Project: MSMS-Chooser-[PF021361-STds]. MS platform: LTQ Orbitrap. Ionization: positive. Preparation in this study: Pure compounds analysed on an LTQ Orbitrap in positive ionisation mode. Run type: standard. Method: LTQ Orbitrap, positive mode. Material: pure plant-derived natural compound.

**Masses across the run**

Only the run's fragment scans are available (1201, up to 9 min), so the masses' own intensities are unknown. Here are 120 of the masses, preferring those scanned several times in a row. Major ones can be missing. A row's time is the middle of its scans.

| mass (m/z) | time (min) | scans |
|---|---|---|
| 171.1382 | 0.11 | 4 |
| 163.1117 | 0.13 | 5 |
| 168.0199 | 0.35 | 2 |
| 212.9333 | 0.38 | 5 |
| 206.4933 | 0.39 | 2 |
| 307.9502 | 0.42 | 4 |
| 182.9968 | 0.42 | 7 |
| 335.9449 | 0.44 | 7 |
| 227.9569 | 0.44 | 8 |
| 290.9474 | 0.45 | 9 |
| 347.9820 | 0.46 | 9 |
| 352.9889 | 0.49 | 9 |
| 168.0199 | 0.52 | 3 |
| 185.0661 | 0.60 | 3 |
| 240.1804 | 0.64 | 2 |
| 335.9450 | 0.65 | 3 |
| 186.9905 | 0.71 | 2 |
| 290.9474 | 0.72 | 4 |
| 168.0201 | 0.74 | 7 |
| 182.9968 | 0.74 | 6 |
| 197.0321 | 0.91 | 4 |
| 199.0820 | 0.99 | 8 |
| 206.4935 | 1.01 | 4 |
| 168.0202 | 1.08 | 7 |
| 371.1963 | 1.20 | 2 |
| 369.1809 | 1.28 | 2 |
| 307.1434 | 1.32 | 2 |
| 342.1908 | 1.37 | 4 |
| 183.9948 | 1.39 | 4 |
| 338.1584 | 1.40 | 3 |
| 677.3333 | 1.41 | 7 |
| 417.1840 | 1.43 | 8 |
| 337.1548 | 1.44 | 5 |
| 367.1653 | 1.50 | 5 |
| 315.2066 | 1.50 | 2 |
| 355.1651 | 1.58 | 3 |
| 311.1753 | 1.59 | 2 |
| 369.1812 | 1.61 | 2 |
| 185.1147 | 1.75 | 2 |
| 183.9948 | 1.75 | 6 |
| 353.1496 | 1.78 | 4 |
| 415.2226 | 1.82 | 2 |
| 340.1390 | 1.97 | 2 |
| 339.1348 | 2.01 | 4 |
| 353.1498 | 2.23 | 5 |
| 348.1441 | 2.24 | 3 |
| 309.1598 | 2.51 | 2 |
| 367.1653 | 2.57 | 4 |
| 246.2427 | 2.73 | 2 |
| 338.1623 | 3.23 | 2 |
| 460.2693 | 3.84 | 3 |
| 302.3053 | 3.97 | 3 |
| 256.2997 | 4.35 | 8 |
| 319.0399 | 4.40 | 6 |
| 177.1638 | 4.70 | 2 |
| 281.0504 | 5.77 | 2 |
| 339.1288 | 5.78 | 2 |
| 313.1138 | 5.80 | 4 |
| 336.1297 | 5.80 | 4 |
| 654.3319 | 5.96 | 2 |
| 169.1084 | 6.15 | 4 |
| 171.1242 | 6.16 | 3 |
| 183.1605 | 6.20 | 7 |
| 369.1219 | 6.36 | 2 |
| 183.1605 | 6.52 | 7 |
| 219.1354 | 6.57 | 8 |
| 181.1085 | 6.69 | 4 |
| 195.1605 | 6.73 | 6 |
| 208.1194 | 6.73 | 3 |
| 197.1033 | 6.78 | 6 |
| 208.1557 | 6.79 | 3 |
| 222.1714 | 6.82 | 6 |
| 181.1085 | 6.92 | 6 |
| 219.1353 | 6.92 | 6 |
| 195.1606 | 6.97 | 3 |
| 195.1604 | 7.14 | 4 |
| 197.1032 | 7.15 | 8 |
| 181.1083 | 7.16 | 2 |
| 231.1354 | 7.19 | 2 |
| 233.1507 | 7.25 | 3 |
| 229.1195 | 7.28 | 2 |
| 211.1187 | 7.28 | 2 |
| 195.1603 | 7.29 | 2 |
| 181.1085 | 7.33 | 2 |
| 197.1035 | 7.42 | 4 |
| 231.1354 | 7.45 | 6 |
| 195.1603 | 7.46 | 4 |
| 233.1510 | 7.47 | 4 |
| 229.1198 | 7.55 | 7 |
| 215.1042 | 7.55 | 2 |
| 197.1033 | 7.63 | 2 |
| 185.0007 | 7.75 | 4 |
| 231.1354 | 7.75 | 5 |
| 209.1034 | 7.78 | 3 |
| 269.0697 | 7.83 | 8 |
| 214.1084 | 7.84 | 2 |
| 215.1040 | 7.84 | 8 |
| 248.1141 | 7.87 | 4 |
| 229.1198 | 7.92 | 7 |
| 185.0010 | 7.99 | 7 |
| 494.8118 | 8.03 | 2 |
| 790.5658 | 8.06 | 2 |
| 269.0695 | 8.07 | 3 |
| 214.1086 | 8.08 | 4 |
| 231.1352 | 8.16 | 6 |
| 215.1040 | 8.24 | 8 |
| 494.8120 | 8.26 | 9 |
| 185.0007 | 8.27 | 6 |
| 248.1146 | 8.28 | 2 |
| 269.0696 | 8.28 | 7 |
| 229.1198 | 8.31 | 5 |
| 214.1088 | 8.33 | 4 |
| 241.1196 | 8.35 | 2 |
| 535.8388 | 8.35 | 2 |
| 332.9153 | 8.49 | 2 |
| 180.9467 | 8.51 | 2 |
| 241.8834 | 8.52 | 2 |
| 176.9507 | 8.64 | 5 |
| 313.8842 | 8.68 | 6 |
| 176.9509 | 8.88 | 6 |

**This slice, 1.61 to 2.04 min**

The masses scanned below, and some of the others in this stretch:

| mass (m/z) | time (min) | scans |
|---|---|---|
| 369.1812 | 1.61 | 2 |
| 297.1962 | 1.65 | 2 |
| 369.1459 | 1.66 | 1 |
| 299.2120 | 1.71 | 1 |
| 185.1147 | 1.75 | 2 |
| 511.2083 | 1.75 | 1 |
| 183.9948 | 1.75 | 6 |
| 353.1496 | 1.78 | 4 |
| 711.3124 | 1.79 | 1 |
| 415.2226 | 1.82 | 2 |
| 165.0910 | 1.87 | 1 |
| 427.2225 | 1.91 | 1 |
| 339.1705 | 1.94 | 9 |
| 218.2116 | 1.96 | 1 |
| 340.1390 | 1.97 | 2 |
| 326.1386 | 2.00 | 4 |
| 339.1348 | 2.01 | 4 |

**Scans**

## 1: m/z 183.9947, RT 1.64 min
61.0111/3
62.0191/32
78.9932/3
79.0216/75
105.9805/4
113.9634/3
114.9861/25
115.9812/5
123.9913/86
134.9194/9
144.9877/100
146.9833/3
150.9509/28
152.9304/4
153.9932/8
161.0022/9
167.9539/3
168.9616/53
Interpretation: Likely inorganic or metal-containing ion.

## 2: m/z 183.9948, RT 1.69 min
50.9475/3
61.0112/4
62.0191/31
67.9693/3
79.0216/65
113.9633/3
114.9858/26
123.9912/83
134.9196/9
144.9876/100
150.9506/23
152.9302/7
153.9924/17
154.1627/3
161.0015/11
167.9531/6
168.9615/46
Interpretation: Likely inorganic or metal-containing ion.

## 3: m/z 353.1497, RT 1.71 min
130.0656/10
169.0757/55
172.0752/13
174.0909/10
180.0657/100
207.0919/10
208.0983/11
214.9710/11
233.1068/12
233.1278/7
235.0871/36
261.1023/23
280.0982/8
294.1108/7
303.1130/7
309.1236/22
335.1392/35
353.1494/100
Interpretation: Tentative composition C20H21N2O4+.
Peak assignments:
- 130.0656 C9H8N+
- 169.0757 C11H9N2+
- 172.0752 C11H10NO+
- 174.0909 C11H12NO+
- 180.0657 C9H10NO3+
- 207.0919 C14H11N2+
- 208.0983 C11H14NO3+
- 233.1068 C16H13N2+
- 233.1278 C13H17N2O2+
- 235.0871 C15H11N2O+
- 261.1023 C17H13N2O+
- 280.0982 C17H14NO3+
- 294.1108 C18H16NO3+
- 303.1130 C19H15N2O2+
- 309.1236 C18H17N2O3+
- 335.1392 C20H19N2O3+
- 353.1494 C20H21N2O4+ precursor

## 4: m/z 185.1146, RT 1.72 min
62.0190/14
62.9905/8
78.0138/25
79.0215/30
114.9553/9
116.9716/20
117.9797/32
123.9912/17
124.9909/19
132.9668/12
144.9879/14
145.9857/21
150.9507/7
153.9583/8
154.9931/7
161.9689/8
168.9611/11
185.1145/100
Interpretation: Likely inorganic or metal-containing ion. A better scan would help confirm this.

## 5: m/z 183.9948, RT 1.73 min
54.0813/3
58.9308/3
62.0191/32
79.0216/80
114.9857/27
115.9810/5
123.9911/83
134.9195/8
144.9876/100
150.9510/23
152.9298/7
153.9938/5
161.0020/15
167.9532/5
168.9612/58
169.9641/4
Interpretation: Likely inorganic or metal-containing ion.

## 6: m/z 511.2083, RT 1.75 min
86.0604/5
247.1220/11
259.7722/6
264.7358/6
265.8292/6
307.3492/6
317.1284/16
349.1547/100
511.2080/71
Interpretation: Losses from the precursor: C6H10O5 to 349.1547. Fragments with one fitting formula: 86.0604 C4H8NO+.

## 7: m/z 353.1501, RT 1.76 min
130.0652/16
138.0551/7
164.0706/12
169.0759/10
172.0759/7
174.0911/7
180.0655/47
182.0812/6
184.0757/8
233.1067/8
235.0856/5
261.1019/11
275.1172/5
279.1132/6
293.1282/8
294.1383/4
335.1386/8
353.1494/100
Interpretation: C20H21N2O4+; most likely C20H20N2O4 as [M+H]+. No structure assigned.
Peak assignments:
- 130.0652 C9H8N+
- 138.0551 C7H8NO2+
- 164.0706 C9H10NO2+
- 169.0759 C11H9N2+
- 172.0759 C11H10NO+
- 174.0911 C11H12NO+
- 180.0655 C9H10NO3+
- 182.0812 C9H12NO3+
- 184.0757 C12H10NO+
- 233.1067 C16H13N2+
- 235.0856 C15H11N2O+
- 261.1019 C17H13N2O+
- 275.1172 C18H15N2O+
- 279.1132 C17H15N2O2+
- 293.1282 C18H17N2O2+
- 335.1386 C20H19N2O3+
- 353.1494 C20H21N2O4+ precursor

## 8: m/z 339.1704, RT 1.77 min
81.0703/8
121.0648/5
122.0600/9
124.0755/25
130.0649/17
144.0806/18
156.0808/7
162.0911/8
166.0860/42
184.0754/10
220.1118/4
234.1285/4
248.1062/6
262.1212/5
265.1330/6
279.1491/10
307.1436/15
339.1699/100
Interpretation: [M+H]+ of C20H22N2O3; probably Perivine, CC=C1CNC2Cc3c([nH]c4ccccc34)C(=O)CC1C2C(=O)OC or a near isomer.
Candidates for C20H22N2O3 [M+H]+, with the chance of each:
- Perivine, CC=C1CNC2Cc3c([nH]c4ccccc34)C(=O)CC1C2C(=O)OC: 0.38
- none of these: 0.62
Peak assignments:
- 81.0703 C6H9+
- 121.0648 C8H9O+
- 122.0600 C7H8NO+
- 124.0755 C7H10NO+
- 130.0649 C9H8N+
- 144.0806 C10H10N+
- 156.0808 C11H10N+
- 162.0911 C10H12NO+
- 166.0860 C9H12NO2+
- 184.0754 C12H10NO+
- 220.1118 C16H14N+
- 234.1285 C17H16N+
- 248.1062 C17H14NO+
- 262.1212 C18H16NO+
- 265.1330 C17H17N2O+
- 279.1491 C18H19N2O+
- 307.1436 C19H19N2O2+
- 339.1699 C20H23N2O3+ precursor

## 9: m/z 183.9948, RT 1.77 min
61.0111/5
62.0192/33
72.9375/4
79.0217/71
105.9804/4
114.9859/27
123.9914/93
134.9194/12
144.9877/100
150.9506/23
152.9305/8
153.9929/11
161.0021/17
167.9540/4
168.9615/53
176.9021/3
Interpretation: Likely inorganic or metal-containing ion.

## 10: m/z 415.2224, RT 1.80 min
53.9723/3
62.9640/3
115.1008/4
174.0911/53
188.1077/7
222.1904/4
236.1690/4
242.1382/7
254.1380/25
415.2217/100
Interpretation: Likely Methyle reserpate, COC(=O)C1C2CC3c4[nH]c5cc(OC)ccc5c4CCN3CC2CC(O)C1OC (C23H30N2O5, [M+H]+). Class: Corynanthean-type alkaloids.
Candidates for C23H30N2O5 [M+H]+, with the chance of each:
- Methyle reserpate, COC(=O)C1C2CC3c4[nH]c5cc(OC)ccc5c4CCN3CC2CC(O)C1OC: 0.77
- none of these: 0.23
Peak assignments:
- 174.0911 C11H12NO+
- 188.1077 C12H14NO+
- 242.1382 C12H20NO4+
- 254.1380 C13H20NO4+
- 415.2217 C23H31N2O5+ precursor

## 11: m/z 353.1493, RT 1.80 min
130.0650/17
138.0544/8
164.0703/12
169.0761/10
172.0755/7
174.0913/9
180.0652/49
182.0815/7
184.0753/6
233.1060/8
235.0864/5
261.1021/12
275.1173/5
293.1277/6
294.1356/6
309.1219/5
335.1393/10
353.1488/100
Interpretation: C20H21N2O4+; most likely C20H20N2O4 as [M+H]+. No structure assigned.
Peak assignments:
- 130.0650 C9H8N+
- 138.0544 C7H8NO2+
- 164.0703 C9H10NO2+
- 169.0761 C11H9N2+
- 172.0755 C11H10NO+
- 174.0913 C11H12NO+
- 180.0652 C9H10NO3+
- 182.0815 C9H12NO3+
- 184.0753 C12H10NO+
- 233.1060 C16H13N2+
- 235.0864 C15H11N2O+
- 261.1021 C17H13N2O+
- 275.1173 C18H15N2O+
- 293.1277 C18H17N2O2+
- 309.1219 C18H17N2O3+
- 335.1393 C20H19N2O3+
- 353.1488 C20H21N2O4+ precursor

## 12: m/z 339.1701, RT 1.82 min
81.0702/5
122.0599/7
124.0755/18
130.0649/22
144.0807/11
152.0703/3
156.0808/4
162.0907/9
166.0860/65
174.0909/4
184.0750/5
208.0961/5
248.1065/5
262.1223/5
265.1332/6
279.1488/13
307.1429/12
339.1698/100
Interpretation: [M+H]+ of C20H22N2O3; probably Perivine, CC=C1CNC2Cc3c([nH]c4ccccc34)C(=O)CC1C2C(=O)OC or a near isomer.
Candidates for C20H22N2O3 [M+H]+, with the chance of each:
- Perivine, CC=C1CNC2Cc3c([nH]c4ccccc34)C(=O)CC1C2C(=O)OC: 0.38
- none of these: 0.62
Peak assignments:
- 81.0702 C6H9+
- 122.0599 C7H8NO+
- 124.0755 C7H10NO+
- 130.0649 C9H8N+
- 144.0807 C10H10N+
- 152.0703 C8H10NO2+
- 156.0808 C11H10N+
- 162.0907 C10H12NO+
- 166.0860 C9H12NO2+
- 174.0909 C11H12NO+
- 184.0750 C12H10NO+
- 208.0961 C11H14NO3+
- 248.1065 C17H14NO+
- 262.1223 C18H16NO+
- 265.1332 C17H17N2O+
- 279.1488 C18H19N2O+
- 307.1429 C19H19N2O2+
- 339.1698 C20H23N2O3+ precursor

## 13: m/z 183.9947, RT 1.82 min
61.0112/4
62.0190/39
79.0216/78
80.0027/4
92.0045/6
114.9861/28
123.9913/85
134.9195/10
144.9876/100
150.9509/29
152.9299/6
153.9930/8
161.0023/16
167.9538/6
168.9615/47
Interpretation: Likely inorganic or metal-containing ion.

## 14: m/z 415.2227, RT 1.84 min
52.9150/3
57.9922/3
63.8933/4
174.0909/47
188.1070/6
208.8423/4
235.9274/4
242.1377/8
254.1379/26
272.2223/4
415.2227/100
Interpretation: Likely Methyle reserpate, COC(=O)C1C2CC3c4[nH]c5cc(OC)ccc5c4CCN3CC2CC(O)C1OC (C23H30N2O5, [M+H]+).
Candidates for C23H30N2O5 [M+H]+, with the chance of each:
- Methyle reserpate, COC(=O)C1C2CC3c4[nH]c5cc(OC)ccc5c4CCN3CC2CC(O)C1OC: 0.76
- none of these: 0.24
Peak assignments:
- 57.9922 CNO2+
- 174.0909 C11H12NO+
- 188.1070 C12H14NO+
- 242.1377 C12H20NO4+
- 254.1379 C13H20NO4+
- 415.2227 C23H31N2O5+ precursor

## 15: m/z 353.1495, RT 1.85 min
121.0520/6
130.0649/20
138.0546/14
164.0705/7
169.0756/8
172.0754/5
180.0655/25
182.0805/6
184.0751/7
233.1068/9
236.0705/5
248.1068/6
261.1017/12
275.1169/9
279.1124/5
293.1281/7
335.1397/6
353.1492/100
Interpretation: C20H21N2O4+; most likely C20H20N2O4 as [M+H]+. No structure assigned.
Peak assignments:
- 130.0649 C9H8N+
- 138.0546 C7H8NO2+
- 164.0705 C9H10NO2+
- 169.0756 C11H9N2+
- 172.0754 C11H10NO+
- 180.0655 C9H10NO3+
- 182.0805 C9H12NO3+
- 184.0751 C12H10NO+
- 233.1068 C16H13N2+
- 236.0705 C15H10NO2+
- 248.1068 C17H14NO+
- 261.1017 C17H13N2O+
- 275.1169 C18H15N2O+
- 279.1124 C17H15N2O2+
- 293.1281 C18H17N2O2+
- 335.1397 C20H19N2O3+
- 353.1492 C20H21N2O4+ precursor

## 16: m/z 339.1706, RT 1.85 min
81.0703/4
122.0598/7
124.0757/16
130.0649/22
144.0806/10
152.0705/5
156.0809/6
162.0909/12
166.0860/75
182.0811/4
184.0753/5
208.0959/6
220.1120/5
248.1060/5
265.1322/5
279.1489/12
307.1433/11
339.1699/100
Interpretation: [M+H]+ of C20H22N2O3; probably Perivine, CC=C1CNC2Cc3c([nH]c4ccccc34)C(=O)CC1C2C(=O)OC or a near isomer.
Candidates for C20H22N2O3 [M+H]+, with the chance of each:
- Perivine, CC=C1CNC2Cc3c([nH]c4ccccc34)C(=O)CC1C2C(=O)OC: 0.38
- none of these: 0.62
Peak assignments:
- 81.0703 C6H9+
- 122.0598 C7H8NO+
- 124.0757 C7H10NO+
- 130.0649 C9H8N+
- 144.0806 C10H10N+
- 152.0705 C8H10NO2+
- 156.0809 C11H10N+
- 162.0909 C10H12NO+
- 166.0860 C9H12NO2+
- 182.0811 C9H12NO3+
- 184.0753 C12H10NO+
- 208.0959 C11H14NO3+
- 220.1120 C16H14N+
- 248.1060 C17H14NO+
- 265.1322 C17H17N2O+
- 279.1489 C18H19N2O+
- 307.1433 C19H19N2O2+
- 339.1699 C20H23N2O3+ precursor

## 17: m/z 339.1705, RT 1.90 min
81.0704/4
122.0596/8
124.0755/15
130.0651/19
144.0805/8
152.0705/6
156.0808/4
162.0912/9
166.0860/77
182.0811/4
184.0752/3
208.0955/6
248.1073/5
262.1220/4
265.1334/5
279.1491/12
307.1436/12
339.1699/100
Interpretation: [M+H]+ of C20H22N2O3; probably Perivine, CC=C1CNC2Cc3c([nH]c4ccccc34)C(=O)CC1C2C(=O)OC or a near isomer.
Candidates for C20H22N2O3 [M+H]+, with the chance of each:
- Perivine, CC=C1CNC2Cc3c([nH]c4ccccc34)C(=O)CC1C2C(=O)OC: 0.38
- none of these: 0.62
Peak assignments:
- 81.0704 C6H9+
- 122.0596 C7H8NO+
- 124.0755 C7H10NO+
- 130.0651 C9H8N+
- 144.0805 C10H10N+
- 152.0705 C8H10NO2+
- 156.0808 C11H10N+
- 162.0912 C10H12NO+
- 166.0860 C9H12NO2+
- 182.0811 C9H12NO3+
- 184.0752 C12H10NO+
- 208.0955 C11H14NO3+
- 248.1073 C17H14NO+
- 262.1220 C18H16NO+
- 265.1334 C17H17N2O+
- 279.1491 C18H19N2O+
- 307.1436 C19H19N2O2+
- 339.1699 C20H23N2O3+ precursor

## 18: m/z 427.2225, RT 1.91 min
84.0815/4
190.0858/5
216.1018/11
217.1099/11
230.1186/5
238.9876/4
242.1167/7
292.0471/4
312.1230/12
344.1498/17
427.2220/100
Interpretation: C24H31N2O5+; most likely C24H30N2O5 as [M+H]+. No structure assigned.
Candidates, with the chance of each:
- COC(=O)C1=COC(C)C2C[N+]3(C)CCc4c([nH]c5cc(OC)c(OC)cc45)C3CC12 as [M]+ (in silico): 0.09
- COC(=O)C1=COC(C)C2CN3CCc4c([nH]c5cc(OC)c(OC)cc45)C3(C)CC12 as [M+H]+: 0.09
- none of these: 0.82
Peak assignments:
- 84.0815 C5H10N+
- 190.0858 C11H12NO2+
- 216.1018 C13H14NO2+
- 230.1186 C14H16NO2+
- 242.1167 C15H16NO2+
- 312.1230 C18H18NO4+
- 344.1498 C19H22NO5+
- 427.2220 C24H31N2O5+ precursor

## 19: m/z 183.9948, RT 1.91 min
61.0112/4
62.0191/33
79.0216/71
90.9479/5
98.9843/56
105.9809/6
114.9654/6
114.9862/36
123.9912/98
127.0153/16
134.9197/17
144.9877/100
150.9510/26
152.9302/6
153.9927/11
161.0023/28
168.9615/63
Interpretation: Likely inorganic or metal-containing ion.

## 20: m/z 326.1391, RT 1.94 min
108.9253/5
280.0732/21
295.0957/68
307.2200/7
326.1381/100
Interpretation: The ion is C19H20NO4+.
Peak assignments:
- 295.0957 C18H15O4+
- 326.1381 C19H20NO4+ precursor

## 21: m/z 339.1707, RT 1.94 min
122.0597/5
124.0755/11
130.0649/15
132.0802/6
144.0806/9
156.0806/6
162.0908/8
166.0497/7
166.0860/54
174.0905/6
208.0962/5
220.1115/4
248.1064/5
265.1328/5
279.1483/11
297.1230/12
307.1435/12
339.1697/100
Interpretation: [M+H]+ of C20H22N2O3; probably Perivine, CC=C1CNC2Cc3c([nH]c4ccccc34)C(=O)CC1C2C(=O)OC or a near isomer.
Candidates for C20H22N2O3 [M+H]+, with the chance of each:
- Perivine, CC=C1CNC2Cc3c([nH]c4ccccc34)C(=O)CC1C2C(=O)OC: 0.37
- none of these: 0.63
Peak assignments:
- 122.0597 C7H8NO+
- 124.0755 C7H10NO+
- 130.0649 C9H8N+
- 132.0802 C9H10N+
- 144.0806 C10H10N+
- 156.0806 C11H10N+
- 162.0908 C10H12NO+
- 166.0497 C8H8NO3+
- 166.0860 C9H12NO2+
- 174.0905 C11H12NO+
- 208.0962 C11H14NO3+
- 220.1115 C16H14N+
- 248.1064 C17H14NO+
- 265.1328 C17H17N2O+
- 279.1483 C18H19N2O+
- 297.1230 C17H17N2O3+
- 307.1435 C19H19N2O2+
- 339.1697 C20H23N2O3+ precursor

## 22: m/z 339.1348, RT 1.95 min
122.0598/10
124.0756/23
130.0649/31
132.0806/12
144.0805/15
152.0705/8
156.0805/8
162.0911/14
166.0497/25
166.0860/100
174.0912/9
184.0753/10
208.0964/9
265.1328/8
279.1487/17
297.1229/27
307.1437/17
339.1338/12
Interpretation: C19H19N2O4+; most likely C19H18N2O4 as [M+H]+. No structure assigned.
Peak assignments:
- 122.0598 C7H8NO+
- 124.0756 C7H10NO+
- 130.0649 C9H8N+
- 132.0806 C9H10N+
- 144.0805 C10H10N+
- 152.0705 C8H10NO2+
- 156.0805 C11H10N+
- 162.0911 C10H12NO+
- 166.0497 C8H8NO3+
- 166.0860 C9H12NO2+
- 174.0912 C11H12NO+
- 184.0753 C12H10NO+
- 208.0964 C11H14NO3+
- 265.1328 C17H17N2O+
- 297.1229 C17H17N2O3+
- 339.1338 C19H19N2O4+ precursor

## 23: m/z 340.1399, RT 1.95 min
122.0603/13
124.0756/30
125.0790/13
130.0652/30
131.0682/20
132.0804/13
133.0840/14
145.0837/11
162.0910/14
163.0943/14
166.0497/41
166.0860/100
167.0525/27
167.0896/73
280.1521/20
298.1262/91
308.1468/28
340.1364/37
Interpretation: Tentative composition C19H19N2O4+. The selected precursor is its M+1 isotope peak.

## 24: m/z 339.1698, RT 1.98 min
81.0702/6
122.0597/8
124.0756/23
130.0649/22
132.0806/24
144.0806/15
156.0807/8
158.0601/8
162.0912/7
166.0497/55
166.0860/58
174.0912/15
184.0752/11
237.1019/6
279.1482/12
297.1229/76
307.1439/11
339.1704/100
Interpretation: [M+H]+ of C20H22N2O3; probably Perivine, CC=C1CNC2Cc3c([nH]c4ccccc34)C(=O)CC1C2C(=O)OC or a near isomer.
Candidates for C20H22N2O3 [M+H]+, with the chance of each:
- Perivine, CC=C1CNC2Cc3c([nH]c4ccccc34)C(=O)CC1C2C(=O)OC: 0.35
- none of these: 0.65
Peak assignments:
- 81.0702 C6H9+
- 122.0597 C7H8NO+
- 124.0756 C7H10NO+
- 130.0649 C9H8N+
- 132.0806 C9H10N+
- 144.0806 C10H10N+
- 156.0807 C11H10N+
- 158.0601 C10H8NO+
- 162.0912 C10H12NO+
- 166.0497 C8H8NO3+
- 166.0860 C9H12NO2+
- 174.0912 C11H12NO+
- 184.0752 C12H10NO+
- 237.1019 C15H13N2O+
- 279.1482 C18H19N2O+
- 297.1229 C17H17N2O3+
- 307.1439 C19H19N2O2+
- 339.1704 C20H23N2O3+ precursor

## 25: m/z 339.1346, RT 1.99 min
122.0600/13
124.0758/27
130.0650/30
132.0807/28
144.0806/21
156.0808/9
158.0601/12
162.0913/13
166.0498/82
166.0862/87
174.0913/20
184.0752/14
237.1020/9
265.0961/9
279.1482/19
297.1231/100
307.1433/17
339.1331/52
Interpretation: C19H19N2O4+; most likely C19H18N2O4 as [M+H]+. No structure assigned.
Peak assignments:
- 122.0600 C7H8NO+
- 124.0758 C7H10NO+
- 130.0650 C9H8N+
- 132.0807 C9H10N+
- 144.0806 C10H10N+
- 156.0808 C11H10N+
- 158.0601 C10H8NO+
- 162.0913 C10H12NO+
- 166.0498 C8H8NO3+
- 166.0862 C9H12NO2+
- 174.0913 C11H12NO+
- 184.0752 C12H10NO+
- 237.1020 C15H13N2O+
- 265.0961 C16H13N2O2+
- 297.1231 C17H17N2O3+
- 339.1331 C19H19N2O4+ precursor

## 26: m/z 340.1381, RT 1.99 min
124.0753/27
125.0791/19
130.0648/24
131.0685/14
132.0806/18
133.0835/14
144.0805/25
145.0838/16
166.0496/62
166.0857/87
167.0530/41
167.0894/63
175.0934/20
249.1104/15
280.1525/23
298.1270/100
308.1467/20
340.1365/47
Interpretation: The ion is C19H19N2O4+. The selected precursor is its M+1 isotope peak.

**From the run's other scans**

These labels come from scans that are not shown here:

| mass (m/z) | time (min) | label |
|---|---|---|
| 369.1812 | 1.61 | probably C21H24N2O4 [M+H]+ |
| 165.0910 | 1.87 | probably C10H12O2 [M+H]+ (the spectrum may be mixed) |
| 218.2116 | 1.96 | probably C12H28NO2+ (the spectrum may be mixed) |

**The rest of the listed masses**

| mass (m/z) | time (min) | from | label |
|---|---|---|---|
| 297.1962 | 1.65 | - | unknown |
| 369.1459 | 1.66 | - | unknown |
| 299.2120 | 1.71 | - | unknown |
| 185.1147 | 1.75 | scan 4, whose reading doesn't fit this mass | unknown |
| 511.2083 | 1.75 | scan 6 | unknown |
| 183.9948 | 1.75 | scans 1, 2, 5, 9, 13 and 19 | probably an inorganic or metal-containing ion |
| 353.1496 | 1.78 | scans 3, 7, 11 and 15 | probably C20H20N2O4 [M+H]+ |
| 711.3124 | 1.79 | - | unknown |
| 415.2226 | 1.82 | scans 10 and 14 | likely Methyle reserpate, C23H30N2O5 [M+H]+ |
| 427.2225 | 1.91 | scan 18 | probably C24H30N2O5 [M+H]+ |
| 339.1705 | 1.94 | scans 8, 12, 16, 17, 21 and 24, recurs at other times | likely Perivine or an isomer, C20H22N2O3 [M+H]+ (perhaps background, or a peak's tail) |
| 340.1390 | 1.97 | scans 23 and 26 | perhaps an isotope peak of C19H19N2O4+ |
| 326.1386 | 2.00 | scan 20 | C19H20NO4+ |
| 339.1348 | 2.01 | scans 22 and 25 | probably C19H18N2O4 [M+H]+ |